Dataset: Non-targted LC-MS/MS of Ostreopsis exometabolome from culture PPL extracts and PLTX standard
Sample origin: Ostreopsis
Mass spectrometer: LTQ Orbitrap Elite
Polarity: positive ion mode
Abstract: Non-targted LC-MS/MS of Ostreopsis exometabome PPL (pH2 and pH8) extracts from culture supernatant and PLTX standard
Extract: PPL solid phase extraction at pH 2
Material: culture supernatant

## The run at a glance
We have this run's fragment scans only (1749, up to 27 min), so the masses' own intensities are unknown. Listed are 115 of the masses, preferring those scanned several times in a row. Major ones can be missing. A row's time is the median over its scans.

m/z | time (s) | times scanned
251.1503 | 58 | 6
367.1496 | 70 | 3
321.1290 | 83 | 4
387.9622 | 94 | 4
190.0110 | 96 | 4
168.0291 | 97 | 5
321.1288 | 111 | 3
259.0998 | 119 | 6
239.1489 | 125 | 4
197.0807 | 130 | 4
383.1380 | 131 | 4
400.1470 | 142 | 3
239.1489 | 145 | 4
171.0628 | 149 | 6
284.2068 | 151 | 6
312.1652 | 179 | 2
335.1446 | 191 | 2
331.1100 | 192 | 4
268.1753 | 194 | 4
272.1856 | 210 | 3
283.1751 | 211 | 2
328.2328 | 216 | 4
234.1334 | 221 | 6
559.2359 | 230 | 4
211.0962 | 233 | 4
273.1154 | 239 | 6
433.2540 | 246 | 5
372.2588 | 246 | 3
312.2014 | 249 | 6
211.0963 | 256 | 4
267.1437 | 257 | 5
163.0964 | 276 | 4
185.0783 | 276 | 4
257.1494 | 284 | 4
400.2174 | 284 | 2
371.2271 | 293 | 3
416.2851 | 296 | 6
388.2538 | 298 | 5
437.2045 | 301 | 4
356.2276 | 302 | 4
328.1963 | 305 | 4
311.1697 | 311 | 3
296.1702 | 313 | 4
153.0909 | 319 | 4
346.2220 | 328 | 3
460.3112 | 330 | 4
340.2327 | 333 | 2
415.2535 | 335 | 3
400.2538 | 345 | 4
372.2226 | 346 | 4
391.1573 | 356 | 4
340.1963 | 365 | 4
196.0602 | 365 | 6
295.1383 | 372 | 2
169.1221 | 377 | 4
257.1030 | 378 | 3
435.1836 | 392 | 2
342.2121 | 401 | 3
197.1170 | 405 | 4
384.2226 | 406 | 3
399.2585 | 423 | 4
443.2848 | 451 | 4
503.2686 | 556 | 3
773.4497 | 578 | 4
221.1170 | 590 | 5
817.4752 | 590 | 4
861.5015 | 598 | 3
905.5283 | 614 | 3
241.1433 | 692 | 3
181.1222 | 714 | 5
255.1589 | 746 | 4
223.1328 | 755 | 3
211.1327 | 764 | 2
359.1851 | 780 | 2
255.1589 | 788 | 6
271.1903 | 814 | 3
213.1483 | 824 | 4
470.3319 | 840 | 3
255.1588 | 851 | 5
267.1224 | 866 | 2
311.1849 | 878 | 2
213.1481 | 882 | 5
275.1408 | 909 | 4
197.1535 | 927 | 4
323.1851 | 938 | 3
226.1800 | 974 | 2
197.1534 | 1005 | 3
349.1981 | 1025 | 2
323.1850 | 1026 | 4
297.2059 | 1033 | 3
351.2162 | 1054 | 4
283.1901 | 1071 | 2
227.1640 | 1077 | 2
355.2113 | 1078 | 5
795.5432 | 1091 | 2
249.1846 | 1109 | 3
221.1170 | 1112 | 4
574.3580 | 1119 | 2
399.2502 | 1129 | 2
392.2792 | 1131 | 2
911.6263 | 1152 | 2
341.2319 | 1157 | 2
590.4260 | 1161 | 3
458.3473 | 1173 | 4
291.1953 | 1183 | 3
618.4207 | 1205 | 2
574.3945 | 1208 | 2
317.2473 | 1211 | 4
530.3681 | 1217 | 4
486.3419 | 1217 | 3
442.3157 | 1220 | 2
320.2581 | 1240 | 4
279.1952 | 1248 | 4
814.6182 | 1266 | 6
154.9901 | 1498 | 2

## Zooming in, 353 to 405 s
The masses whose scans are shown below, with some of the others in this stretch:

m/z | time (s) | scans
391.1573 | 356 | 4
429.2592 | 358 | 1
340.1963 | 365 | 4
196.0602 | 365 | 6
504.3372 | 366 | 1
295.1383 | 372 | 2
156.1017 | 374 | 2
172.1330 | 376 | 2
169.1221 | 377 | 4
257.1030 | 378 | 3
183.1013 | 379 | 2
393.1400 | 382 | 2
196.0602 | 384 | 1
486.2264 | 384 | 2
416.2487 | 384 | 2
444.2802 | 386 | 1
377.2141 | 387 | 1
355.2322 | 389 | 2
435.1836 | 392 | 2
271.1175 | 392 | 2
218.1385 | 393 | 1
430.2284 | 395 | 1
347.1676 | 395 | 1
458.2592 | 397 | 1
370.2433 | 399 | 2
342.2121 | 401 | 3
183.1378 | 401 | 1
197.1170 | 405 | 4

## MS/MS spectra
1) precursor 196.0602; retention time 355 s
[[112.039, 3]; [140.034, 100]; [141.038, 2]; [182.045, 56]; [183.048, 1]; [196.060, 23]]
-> Ion C9H10NO4+, likely [M+H]+ of C9H9NO4; structure open. Confidence 0.99. Likely class: Pyridines and derivatives.
Peak formulas, by exact mass:
- 140.034 = C6H6NO3+ (loss of C3H4O)
- 182.045 = C8H8NO4+ (loss of CH2)
- 196.060 = precursor
Structure candidates for C9H9NO4 [M+H]+, most likely first:
- COC(=O)c1cccc(C(=O)OC)n1 (37%)
- other (63%)

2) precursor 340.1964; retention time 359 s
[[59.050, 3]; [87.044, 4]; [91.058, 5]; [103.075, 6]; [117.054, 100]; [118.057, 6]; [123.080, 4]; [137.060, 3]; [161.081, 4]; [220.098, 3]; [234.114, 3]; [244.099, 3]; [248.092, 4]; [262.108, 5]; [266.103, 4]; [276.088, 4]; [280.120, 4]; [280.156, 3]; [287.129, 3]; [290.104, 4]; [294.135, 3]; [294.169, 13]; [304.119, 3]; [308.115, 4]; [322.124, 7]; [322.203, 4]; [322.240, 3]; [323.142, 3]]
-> Best ion formula, uncertain: C14H30NO8+. Confidence 0.51.
Peak formulas, by exact mass:
- 103.075 = C5H11O2+
- 117.054 = C5H9O3+
- 123.080 = C8H11O+

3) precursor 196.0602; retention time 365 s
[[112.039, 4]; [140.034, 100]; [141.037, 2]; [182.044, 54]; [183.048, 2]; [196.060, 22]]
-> Ion C9H10NO4+, likely [M+H]+ of C9H9NO4; structure open. Confidence 0.99.
Peak formulas, by exact mass:
- 140.034 = C6H6NO3+ (loss of C3H4O)
- 182.044 = C8H8NO4+ (loss of CH2)
- 196.060 = precursor
Structure candidates for C9H9NO4 [M+H]+, most likely first:
- COC(=O)c1cccc(C(=O)OC)n1 (37%)
- other (63%)

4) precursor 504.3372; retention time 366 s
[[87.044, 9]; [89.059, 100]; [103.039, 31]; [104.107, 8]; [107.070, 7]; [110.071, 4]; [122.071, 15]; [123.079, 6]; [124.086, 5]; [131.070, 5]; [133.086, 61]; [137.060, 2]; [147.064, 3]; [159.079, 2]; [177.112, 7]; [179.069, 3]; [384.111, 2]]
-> Ion C22H50NO11+, likely [M+NH4]+ of C22H46O11; structure open. Confidence 0.86. Likely class: Organooxygen compounds.
Peak formulas, by exact mass:
- 87.044 = C4H7O2+
- 89.059 = C4H9O2+
- 103.039 = C4H7O3+
- 107.070 = C4H11O3+
- 131.070 = C6H11O3+
- 133.086 = C6H13O3+
- 177.112 = C8H17O4+
Structure candidates for C22H46O11 [M+NH4]+, most likely first:
- CCOCCOCCOCCOCCOCCOCCOCCOCCOCCOCCO (10%)
- OCCOCCOCCOCCOCCCCOCCOCCOCCOCCOCCO (7%)
- other (83%)

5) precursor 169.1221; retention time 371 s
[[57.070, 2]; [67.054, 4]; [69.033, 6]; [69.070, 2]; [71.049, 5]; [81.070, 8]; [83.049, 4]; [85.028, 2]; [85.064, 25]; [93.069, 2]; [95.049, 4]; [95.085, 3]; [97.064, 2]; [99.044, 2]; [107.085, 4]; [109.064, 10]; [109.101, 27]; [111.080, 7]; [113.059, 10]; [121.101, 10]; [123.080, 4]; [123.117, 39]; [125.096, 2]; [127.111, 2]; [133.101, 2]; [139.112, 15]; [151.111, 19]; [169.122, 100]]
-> Composition C10H17O2+; not identified further. Confidence 1.00.
Peak formulas, by exact mass:
- 57.070 = C4H9+
- 67.054 = C5H7+
- 69.033 = C4H5O+
- 69.070 = C5H9+
- 71.049 = C4H7O+ (loss of C6H10O)
- 81.070 = C6H9+ (loss of C4H8O2)
- 83.049 = C5H7O+ (loss of C5H10O)
- 85.028 = C4H5O2+ (loss of C6H12)
- 85.064 = C5H9O+ (loss of C5H8O)
- 93.069 = C7H9+ (loss of C3H8O2)
- 95.049 = C6H7O+ (loss of C4H10O)
- 95.085 = C7H11+ (loss of C3H6O2)
- 97.064 = C6H9O+ (loss of C4H8O)
- 99.044 = C5H7O2+ (loss of C5H10)
- 107.085 = C8H11+ (loss of C2H6O2)
- 109.064 = C7H9O+ (loss of C3H8O)
- 109.101 = C8H13+ (loss of C2H4O2)
- 111.080 = C7H11O+ (loss of C3H6O)
- 113.059 = C6H9O2+ (loss of C4H8)
- 121.101 = C9H13+ (loss of CH4O2)
- 123.080 = C8H11O+ (loss of C2H6O)
- 123.117 = C9H15+ (loss of CH2O2)
- 125.096 = C8H13O+ (loss of C2H4O)
- 127.111 = C8H15O+ (loss of C2H2O)
- 133.101 = C10H13+ (loss of 2 H2O)
- 139.112 = C9H15O+ (loss of CH2O)
- 151.111 = C10H15O+ (loss of H2O)
- 169.122 = precursor

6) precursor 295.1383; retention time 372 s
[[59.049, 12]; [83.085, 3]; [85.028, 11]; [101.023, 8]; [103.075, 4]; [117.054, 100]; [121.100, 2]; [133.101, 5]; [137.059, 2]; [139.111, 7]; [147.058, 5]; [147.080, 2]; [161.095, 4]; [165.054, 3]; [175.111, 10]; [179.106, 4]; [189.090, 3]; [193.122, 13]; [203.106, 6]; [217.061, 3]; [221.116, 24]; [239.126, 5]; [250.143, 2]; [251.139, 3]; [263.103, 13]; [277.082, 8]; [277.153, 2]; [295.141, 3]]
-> Best ion formula, uncertain: C12H23O8+. The call may need more than this one scan. Confidence 0.70.
Peak formulas, by exact mass:
- 59.049 = C3H7O+
- 85.028 = C4H5O2+
- 101.023 = C4H5O3+
- 117.054 = C5H9O3+
- 133.101 = C10H13+
- 139.111 = C9H15O+
- 179.106 = C11H15O2+
- 295.141 = precursor
Structure candidates for C12H22O8 [M+H]+, most likely first:
- COC(=O)COCCOCCOCCOCC(=O)OC (9%)
- COCC(=O)OCCOCCOCCOC(=O)COC (5%)
- other (86%)

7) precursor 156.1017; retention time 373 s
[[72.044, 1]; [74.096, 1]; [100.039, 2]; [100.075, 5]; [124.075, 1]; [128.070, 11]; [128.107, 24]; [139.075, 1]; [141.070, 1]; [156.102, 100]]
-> Composition C8H14NO2+; not identified further. Confidence 0.99.
Peak formulas, by exact mass:
- 72.044 = C3H6NO+ (loss of C5H8O)
- 100.039 = C4H6NO2+ (loss of C4H8)
- 100.075 = C5H10NO+ (loss of C3H4O)
- 124.075 = C7H10NO+ (loss of CH4O)
- 128.070 = C6H10NO2+ (loss of C2H4)
- 128.107 = C7H14NO+ (loss of CO)
- 156.102 = precursor
Structure candidates for C8H15NO3 [M+H-H2O]+, most likely first:
- 4-(diethylamino)-4-oxobutanoic acid, CCN(CC)C(=O)CCC(=O)O (15%)
- other (85%)

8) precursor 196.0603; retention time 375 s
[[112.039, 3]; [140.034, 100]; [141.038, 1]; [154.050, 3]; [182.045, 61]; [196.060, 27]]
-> Composition C9H10NO4+; not identified further. Confidence 1.00. Likely class: Pyridines and derivatives.
Peak formulas, by exact mass:
- 140.034 = C6H6NO3+ (loss of C3H4O)
- 182.045 = C8H8NO4+ (loss of CH2)
- 196.060 = precursor

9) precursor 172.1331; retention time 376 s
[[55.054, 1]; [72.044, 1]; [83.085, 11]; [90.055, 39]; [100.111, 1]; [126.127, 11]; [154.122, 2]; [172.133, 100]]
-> Ion C9H18NO2+, likely [M+H]+ of C9H17NO2; structure open. Confidence 0.98.
Peak formulas, by exact mass:
- 83.085 = C6H11+ (loss of C3H7NO2)
- 90.055 = C3H8NO2+ (loss of C6H10)
- 126.127 = C8H16N+ (loss of CH2O2)
- 172.133 = precursor
Structure candidates for C9H17NO2 [M+H]+, most likely first:
- N-cyclohexyl-2-hydroxypropanamide, CC(O)C(=O)NC1CCCCC1 (30%)
- other (70%)

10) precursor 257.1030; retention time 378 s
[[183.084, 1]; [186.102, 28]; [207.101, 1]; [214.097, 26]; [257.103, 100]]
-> Likely Lumiflavin, Cc1cc2nc3c(O)nc(=O)nc-3n(C)c2cc1C (C13H12N4O2, [M+H]+). Confidence 0.82. Likely class: Pteridines and derivatives.
Peak formulas, by exact mass:
- 186.102 = C11H12N3+ (loss of C2HNO2)
- 214.097 = C12H12N3O+ (loss of HNCO)
- 257.103 = precursor
Structure candidates for C13H12N4O2 [M+H]+, most likely first:
- Lumiflavin, Cc1cc2nc3c(O)nc(=O)nc-3n(C)c2cc1C (82%)
- other (18%)

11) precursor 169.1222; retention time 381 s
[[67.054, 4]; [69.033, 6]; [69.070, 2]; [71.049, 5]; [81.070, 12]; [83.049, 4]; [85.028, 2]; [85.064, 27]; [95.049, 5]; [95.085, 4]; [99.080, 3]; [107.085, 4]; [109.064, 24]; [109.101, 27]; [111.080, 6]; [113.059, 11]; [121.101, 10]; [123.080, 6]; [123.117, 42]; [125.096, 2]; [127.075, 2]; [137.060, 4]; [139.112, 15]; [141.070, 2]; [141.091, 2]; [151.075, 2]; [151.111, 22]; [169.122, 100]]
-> Composition C10H17O2+; not identified further. Confidence 1.00.
Peak formulas, by exact mass:
- 67.054 = C5H7+
- 69.033 = C4H5O+
- 69.070 = C5H9+
- 71.049 = C4H7O+ (loss of C6H10O)
- 81.070 = C6H9+ (loss of C4H8O2)
- 83.049 = C5H7O+ (loss of C5H10O)
- 85.028 = C4H5O2+ (loss of C6H12)
- 85.064 = C5H9O+ (loss of C5H8O)
- 95.049 = C6H7O+ (loss of C4H10O)
- 95.085 = C7H11+ (loss of C3H6O2)
- 99.080 = C6H11O+ (loss of C4H6O)
- 107.085 = C8H11+ (loss of C2H6O2)
- 109.064 = C7H9O+ (loss of C3H8O)
- 109.101 = C8H13+ (loss of C2H4O2)
- 111.080 = C7H11O+ (loss of C3H6O)
- 113.059 = C6H9O2+ (loss of C4H8)
- 121.101 = C9H13+ (loss of CH4O2)
- 123.080 = C8H11O+ (loss of C2H6O)
- 123.117 = C9H15+ (loss of CH2O2)
- 125.096 = C8H13O+ (loss of C2H4O)
- 127.075 = C7H11O2+ (loss of C3H6)
- 139.112 = C9H15O+ (loss of CH2O)
- 141.091 = C8H13O2+ (loss of C2H4)
- 151.111 = C10H15O+ (loss of H2O)
- 169.122 = precursor

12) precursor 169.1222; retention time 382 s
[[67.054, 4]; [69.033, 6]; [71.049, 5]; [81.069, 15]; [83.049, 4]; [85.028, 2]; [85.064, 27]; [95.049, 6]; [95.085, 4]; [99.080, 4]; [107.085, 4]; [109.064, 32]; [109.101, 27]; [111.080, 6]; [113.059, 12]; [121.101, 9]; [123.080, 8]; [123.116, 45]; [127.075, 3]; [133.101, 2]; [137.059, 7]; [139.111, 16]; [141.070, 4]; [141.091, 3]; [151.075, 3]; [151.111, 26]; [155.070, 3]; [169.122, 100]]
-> Composition C10H17O2+; not identified further. Confidence 1.00.
Peak formulas, by exact mass:
- 67.054 = C5H7+
- 69.033 = C4H5O+
- 71.049 = C4H7O+ (loss of C6H10O)
- 81.069 = C6H9+ (loss of C4H8O2)
- 83.049 = C5H7O+ (loss of C5H10O)
- 85.028 = C4H5O2+ (loss of C6H12)
- 85.064 = C5H9O+ (loss of C5H8O)
- 95.049 = C6H7O+ (loss of C4H10O)
- 95.085 = C7H11+ (loss of C3H6O2)
- 99.080 = C6H11O+ (loss of C4H6O)
- 107.085 = C8H11+ (loss of C2H6O2)
- 109.064 = C7H9O+ (loss of C3H8O)
- 109.101 = C8H13+ (loss of C2H4O2)
- 111.080 = C7H11O+ (loss of C3H6O)
- 113.059 = C6H9O2+ (loss of C4H8)
- 121.101 = C9H13+ (loss of CH4O2)
- 123.080 = C8H11O+ (loss of C2H6O)
- 123.116 = C9H15+ (loss of CH2O2)
- 127.075 = C7H11O2+ (loss of C3H6)
- 133.101 = C10H13+ (loss of 2 H2O)
- 139.111 = C9H15O+ (loss of CH2O)
- 141.091 = C8H13O2+ (loss of C2H4)
- 151.111 = C10H15O+ (loss of H2O)
- 169.122 = precursor

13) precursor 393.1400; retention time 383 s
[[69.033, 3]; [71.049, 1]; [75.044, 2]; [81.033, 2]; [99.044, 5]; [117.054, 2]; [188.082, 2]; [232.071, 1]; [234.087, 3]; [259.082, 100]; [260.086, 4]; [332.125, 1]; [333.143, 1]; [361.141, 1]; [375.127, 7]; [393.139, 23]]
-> Ion C17H21N4O7+, likely [M+H]+ of C17H20N4O7; structure open. Confidence 0.95.
Peak formulas, by exact mass:
- 99.044 = C5H7O2+
- 259.082 = C12H11N4O3+
- 393.139 = precursor
Structure candidates for C17H20N4O7 [M+H]+, most likely first:
- Cc1cc2nc3c(=O)[nH]c(=O)nc-3n(CC(O)C(O)C(O)CO)c2cc1CO (19%)
- Riboflavol, Cc1cc2nc3c(=O)n(O)c(=O)nc-3n(CC(O)C(O)C(O)CO)c2cc1C (16%)
- Cc1cc2c(nc3c(=O)[nH]c(=O)nc-3n2CC(O)C(O)C(O)CO)c(O)c1C (in silico) (9%)
- Cc1cc2c(cc1C)[n+]([O-])c1c(=O)[nH]c(=O)nc-1n2CC(O)C(O)C(O)CO (5%)
- Cc1cc2nc3c(=O)[nH]c(=O)nc-3n(CC(O)C(O)C(O)CO)c2c(O)c1C (in silico) (4%)
- other (47%)

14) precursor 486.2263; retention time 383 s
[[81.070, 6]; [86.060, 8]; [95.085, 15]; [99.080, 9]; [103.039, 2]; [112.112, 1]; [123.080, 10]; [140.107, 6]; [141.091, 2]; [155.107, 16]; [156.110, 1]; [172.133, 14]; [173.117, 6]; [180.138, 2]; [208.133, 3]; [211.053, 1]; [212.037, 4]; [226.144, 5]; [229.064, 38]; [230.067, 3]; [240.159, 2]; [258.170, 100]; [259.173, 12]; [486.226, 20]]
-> Small ions: 173.117 C9H17O3+, 172.133 C9H18NO2+, 155.107 C9H15O2+, 140.107 C8H14NO+, 123.080 C8H11O+, 99.080 C6H11O+, 95.085 C7H11+, 86.060 C4H8NO+, 81.070 C6H9+.

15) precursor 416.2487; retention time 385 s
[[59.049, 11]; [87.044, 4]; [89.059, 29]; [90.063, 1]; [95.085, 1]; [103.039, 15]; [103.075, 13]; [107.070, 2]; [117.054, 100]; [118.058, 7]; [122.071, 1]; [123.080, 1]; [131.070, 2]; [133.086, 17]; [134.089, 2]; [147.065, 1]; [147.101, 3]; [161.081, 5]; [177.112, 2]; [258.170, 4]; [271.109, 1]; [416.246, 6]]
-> Tentatively COC(=O)COCCOCCOCCOCCOCCOCCOCCO (C17H34O10, [M+NH4]+). Confidence 0.69.
Peak formulas, by exact mass:
- 59.049 = C3H7O+
- 87.044 = C4H7O2+
- 89.059 = C4H9O2+
- 103.039 = C4H7O3+
- 103.075 = C5H11O2+
- 117.054 = C5H9O3+
- 133.086 = C6H13O3+
- 161.081 = C7H13O4+
- 416.246 = precursor
Structure candidates for C17H34O10 [M+NH4]+, most likely first:
- COC(=O)COCCOCCOCCOCCOCCOCCOCCO (69%)
- O=C(O)CCOCCOCCOCCOCCOCCOCCOCCO (4%)
- other (27%)

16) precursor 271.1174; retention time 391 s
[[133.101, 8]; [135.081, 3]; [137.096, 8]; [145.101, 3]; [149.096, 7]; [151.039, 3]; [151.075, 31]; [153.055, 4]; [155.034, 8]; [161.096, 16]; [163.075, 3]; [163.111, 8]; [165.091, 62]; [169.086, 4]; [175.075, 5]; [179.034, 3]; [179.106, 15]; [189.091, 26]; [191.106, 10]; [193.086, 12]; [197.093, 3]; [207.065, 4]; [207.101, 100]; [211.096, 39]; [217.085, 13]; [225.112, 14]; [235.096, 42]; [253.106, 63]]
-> Ion C13H19O6+, likely [M+H]+ of C13H18O6; structure open. Confidence 0.95.
Peak formulas, by exact mass:
- 133.101 = C10H13+
- 137.096 = C9H13O+
- 149.096 = C10H13O+
- 151.075 = C9H11O2+
- 155.034 = C7H7O4+
- 161.096 = C11H13O+
- 163.111 = C11H15O+
- 165.091 = C10H13O2+
- 175.075 = C11H11O2+
- 179.106 = C11H15O2+ (loss of C2H4O4)
- 189.091 = C12H13O2+
- 191.106 = C12H15O2+ (loss of CH4O4)
- 193.086 = C11H13O3+ (loss of C2H6O3)
- 207.101 = C12H15O3+ (loss of CH2O2 + H2O)
- 211.096 = C11H15O4+ (loss of C2H4O2)
- 217.085 = C13H13O3+ (loss of 3 H2O)
- 225.112 = C12H17O4+ (loss of CH2O2)
- 235.096 = C13H15O4+ (loss of 2 H2O)
- 253.106 = C13H17O5+ (loss of H2O)

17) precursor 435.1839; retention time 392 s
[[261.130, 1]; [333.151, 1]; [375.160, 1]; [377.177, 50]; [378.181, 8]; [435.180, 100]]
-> Tentatively COC(=O)COCCOCCOCCOCCOCCOCCOCC(=O)O (C17H32O11, [M+Na]+). Confidence 0.69. Likely class: Carboxylic acids and derivatives. This ion alone may not settle the call.
Peak formulas, by exact mass:
- 377.177 = C15H30NaO9+ (loss of C2H2O2)
- 435.180 = precursor

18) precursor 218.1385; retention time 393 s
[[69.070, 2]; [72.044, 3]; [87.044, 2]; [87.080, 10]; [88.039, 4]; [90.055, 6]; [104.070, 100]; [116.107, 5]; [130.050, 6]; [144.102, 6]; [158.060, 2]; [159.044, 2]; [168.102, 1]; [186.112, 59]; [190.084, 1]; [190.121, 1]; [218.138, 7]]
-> Composition C10H20NO4+; not identified further. Confidence 1.00.
Peak formulas, by exact mass:
- 87.080 = C5H11O+
- 88.039 = C3H6NO2+
- 90.055 = C3H8NO2+
- 104.070 = C4H10NO2+
- 116.107 = C6H14NO+
- 130.050 = C5H8NO3+ (loss of C5H12O)
- 144.102 = C7H14NO2+ (loss of C3H6O2)
- 186.112 = C9H16NO3+ (loss of CH4O)
- 218.138 = precursor

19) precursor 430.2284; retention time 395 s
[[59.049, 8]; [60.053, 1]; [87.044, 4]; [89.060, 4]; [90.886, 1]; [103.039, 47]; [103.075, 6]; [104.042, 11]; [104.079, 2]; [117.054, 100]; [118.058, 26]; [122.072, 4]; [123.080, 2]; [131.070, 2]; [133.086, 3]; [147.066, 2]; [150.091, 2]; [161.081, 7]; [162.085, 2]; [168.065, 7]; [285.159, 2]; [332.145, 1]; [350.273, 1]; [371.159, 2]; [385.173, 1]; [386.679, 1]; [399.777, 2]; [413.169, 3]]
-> Appears at about the same time as scan 17, and together they fit one molecule, C17H32O11, as [M+Na]+ there and [M+NH4]+ here. Likely COC(=O)COCCOCCOCCOCCOCCOCCOCC(=O)O (C17H32O11, [M+NH4]+). Confidence 0.71. Likely class: Carboxylic acids and derivatives.
Peak formulas, by exact mass:
- 59.049 = C3H7O+
- 87.044 = C4H7O2+
- 103.039 = C4H7O3+
- 103.075 = C5H11O2+
- 117.054 = C5H9O3+
- 161.081 = C7H13O4+
- 168.065 = C8H10NO3+
Structure candidates for C17H32O11 [M+NH4]+, most likely first:
- COC(=O)COCCOCCOCCOCCOCCOCCOCC(=O)O (71%)
- other (29%)

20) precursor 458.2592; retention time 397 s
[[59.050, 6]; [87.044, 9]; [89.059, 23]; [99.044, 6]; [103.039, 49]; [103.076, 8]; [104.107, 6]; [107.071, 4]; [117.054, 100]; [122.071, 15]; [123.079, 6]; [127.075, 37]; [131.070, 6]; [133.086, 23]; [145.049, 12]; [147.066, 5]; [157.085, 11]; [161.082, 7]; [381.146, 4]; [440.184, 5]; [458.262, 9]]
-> Tentatively COC(=O)CCOCCOCCOCCOCCOCCOCCOCC(=O)OC or a related isomer (C19H36O11, [M+NH4]+). Confidence 0.50. Likely class: Carboxylic acids and derivatives.
Peak formulas, by exact mass:
- 59.050 = C3H7O+
- 87.044 = C4H7O2+
- 89.059 = C4H9O2+
- 99.044 = C5H7O2+
- 103.039 = C4H7O3+
- 103.076 = C5H11O2+
- 117.054 = C5H9O3+
- 123.079 = C8H11O+
- 127.075 = C7H11O2+
- 131.070 = C6H11O3+
- 133.086 = C6H13O3+
- 145.049 = C6H9O4+
- 157.085 = C8H13O3+
- 458.262 = precursor
Structure candidates, most likely first:
- COC(=O)CCOCCOCCOCCOCCOCCOCCOCC(=O)OC as [M+NH4]+ (34%)
- NOCCOCCOCCOCCOCCOCCOCCOCCOCCC(=O)O as [M+H]+ (16%)
- COC(=O)CCOCCOCCOCCOCCOCCOCCOCCC(=O)O as [M+NH4]+ (3%)
- other (47%)

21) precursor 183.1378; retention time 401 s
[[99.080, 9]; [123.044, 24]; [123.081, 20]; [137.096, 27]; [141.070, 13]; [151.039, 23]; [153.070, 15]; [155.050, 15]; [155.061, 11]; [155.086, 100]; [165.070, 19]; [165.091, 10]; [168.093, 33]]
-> Composition C11H19O2+; not identified further. A better scan would help confirm this.

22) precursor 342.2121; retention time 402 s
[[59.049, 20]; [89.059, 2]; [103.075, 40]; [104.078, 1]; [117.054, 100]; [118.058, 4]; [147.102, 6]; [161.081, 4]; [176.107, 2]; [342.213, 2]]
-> Tentatively COCCOCCOCCOCCOCCOCC(=O)OC (C14H28O8, [M+NH4]+). Confidence 0.61.
Peak formulas, by exact mass:
- 59.049 = C3H7O+
- 103.075 = C5H11O2+
- 117.054 = C5H9O3+
- 147.102 = C7H15O3+
- 161.081 = C7H13O4+
- 342.213 = precursor
Structure candidates for C14H28O8 [M+NH4]+, most likely first:
- COCCOCCOCCOCCOCCOCC(=O)OC (61%)
- other (39%)

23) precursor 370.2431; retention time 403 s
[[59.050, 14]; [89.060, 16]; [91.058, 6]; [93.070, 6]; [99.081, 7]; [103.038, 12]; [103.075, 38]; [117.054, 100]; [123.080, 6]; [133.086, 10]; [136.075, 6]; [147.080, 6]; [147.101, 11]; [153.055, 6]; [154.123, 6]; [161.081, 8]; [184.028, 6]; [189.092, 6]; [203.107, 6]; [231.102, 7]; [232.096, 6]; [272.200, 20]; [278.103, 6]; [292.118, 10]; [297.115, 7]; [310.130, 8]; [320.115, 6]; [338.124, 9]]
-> Best ion formula, uncertain: C16H36NO8+. Confidence 0.58.
Peak formulas, by exact mass:
- 59.050 = C3H7O+
- 89.060 = C4H9O2+
- 93.070 = C7H9+
- 99.081 = C6H11O+
- 103.038 = C4H7O3+
- 103.075 = C5H11O2+
- 117.054 = C5H9O3+
- 123.080 = C8H11O+
- 133.086 = C6H13O3+
- 136.075 = C8H10NO+
- 147.080 = C10H11O+
- 147.101 = C7H15O3+
- 154.123 = C9H16NO+
- 161.081 = C7H13O4+

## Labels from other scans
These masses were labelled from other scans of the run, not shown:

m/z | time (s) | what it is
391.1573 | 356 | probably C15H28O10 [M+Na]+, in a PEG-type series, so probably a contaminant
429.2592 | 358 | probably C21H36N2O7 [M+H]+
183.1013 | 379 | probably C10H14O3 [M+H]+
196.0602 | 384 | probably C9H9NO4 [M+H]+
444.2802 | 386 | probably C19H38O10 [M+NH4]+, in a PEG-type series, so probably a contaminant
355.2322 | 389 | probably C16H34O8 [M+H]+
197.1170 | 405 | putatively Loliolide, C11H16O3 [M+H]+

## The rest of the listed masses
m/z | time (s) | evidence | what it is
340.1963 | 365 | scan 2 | tentatively C14H30NO8+
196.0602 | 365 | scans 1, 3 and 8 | probably C9H9NO4 [M+H]+
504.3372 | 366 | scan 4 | probably C22H46O11 [M+NH4]+, in a PEG-type series, so probably a contaminant
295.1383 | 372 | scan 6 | tentatively C12H23O8+
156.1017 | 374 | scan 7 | C8H14NO2+
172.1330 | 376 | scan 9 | probably C9H17NO2 [M+H]+
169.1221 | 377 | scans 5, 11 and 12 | C10H17O2+
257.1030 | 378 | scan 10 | likely Lumiflavin, C13H12N4O2 [M+H]+
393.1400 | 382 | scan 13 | probably C17H20N4O7 [M+H]+
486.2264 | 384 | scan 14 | not assigned
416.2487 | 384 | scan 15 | tentatively COC(=O)COCCOCCOCCOCCOCCOCCOCCO, C17H34O10 [M+NH4]+, usually a lab contaminant
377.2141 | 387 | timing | probably [M+Na]+ of the molecule that gives 355.2322 (C16H34O8)
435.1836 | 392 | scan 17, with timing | probably [M+Na]+ of the molecule that gives 430.2284 (likely COC(=O)COCCOCCOCCOCCOCCOCCOCC(=O)O), usually a lab contaminant
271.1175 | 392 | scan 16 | probably C13H18O6 [M+H]+
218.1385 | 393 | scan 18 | C10H20NO4+
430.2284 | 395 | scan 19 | likely COC(=O)COCCOCCOCCOCCOCCOCCOCC(=O)O, C17H32O11 [M+NH4]+, usually a lab contaminant
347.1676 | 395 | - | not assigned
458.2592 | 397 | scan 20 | tentatively COC(=O)CCOCCOCCOCCOCCOCCOCCOCC(=O)OC or an isomer, C19H36O11 [M+NH4]+, usually a lab contaminant
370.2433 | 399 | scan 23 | tentatively C16H36NO8+
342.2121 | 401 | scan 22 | tentatively COCCOCCOCCOCCOCCOCC(=O)OC, C14H28O8 [M+NH4]+, usually a lab contaminant
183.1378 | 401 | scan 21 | probably C11H19O2+

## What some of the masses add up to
- At 389 s, 2 masses probably come from one molecule, C16H34O8: 355.2322 [M+H]+ and 377.2141 [M+Na]+.
- At 395 s, 2 masses probably come from one molecule, likely COC(=O)COCCOCCOCCOCCOCCOCCOCC(=O)O (C17H32O11), usually a lab contaminant: 430.2284 [M+NH4]+ and 435.1836 [M+Na]+.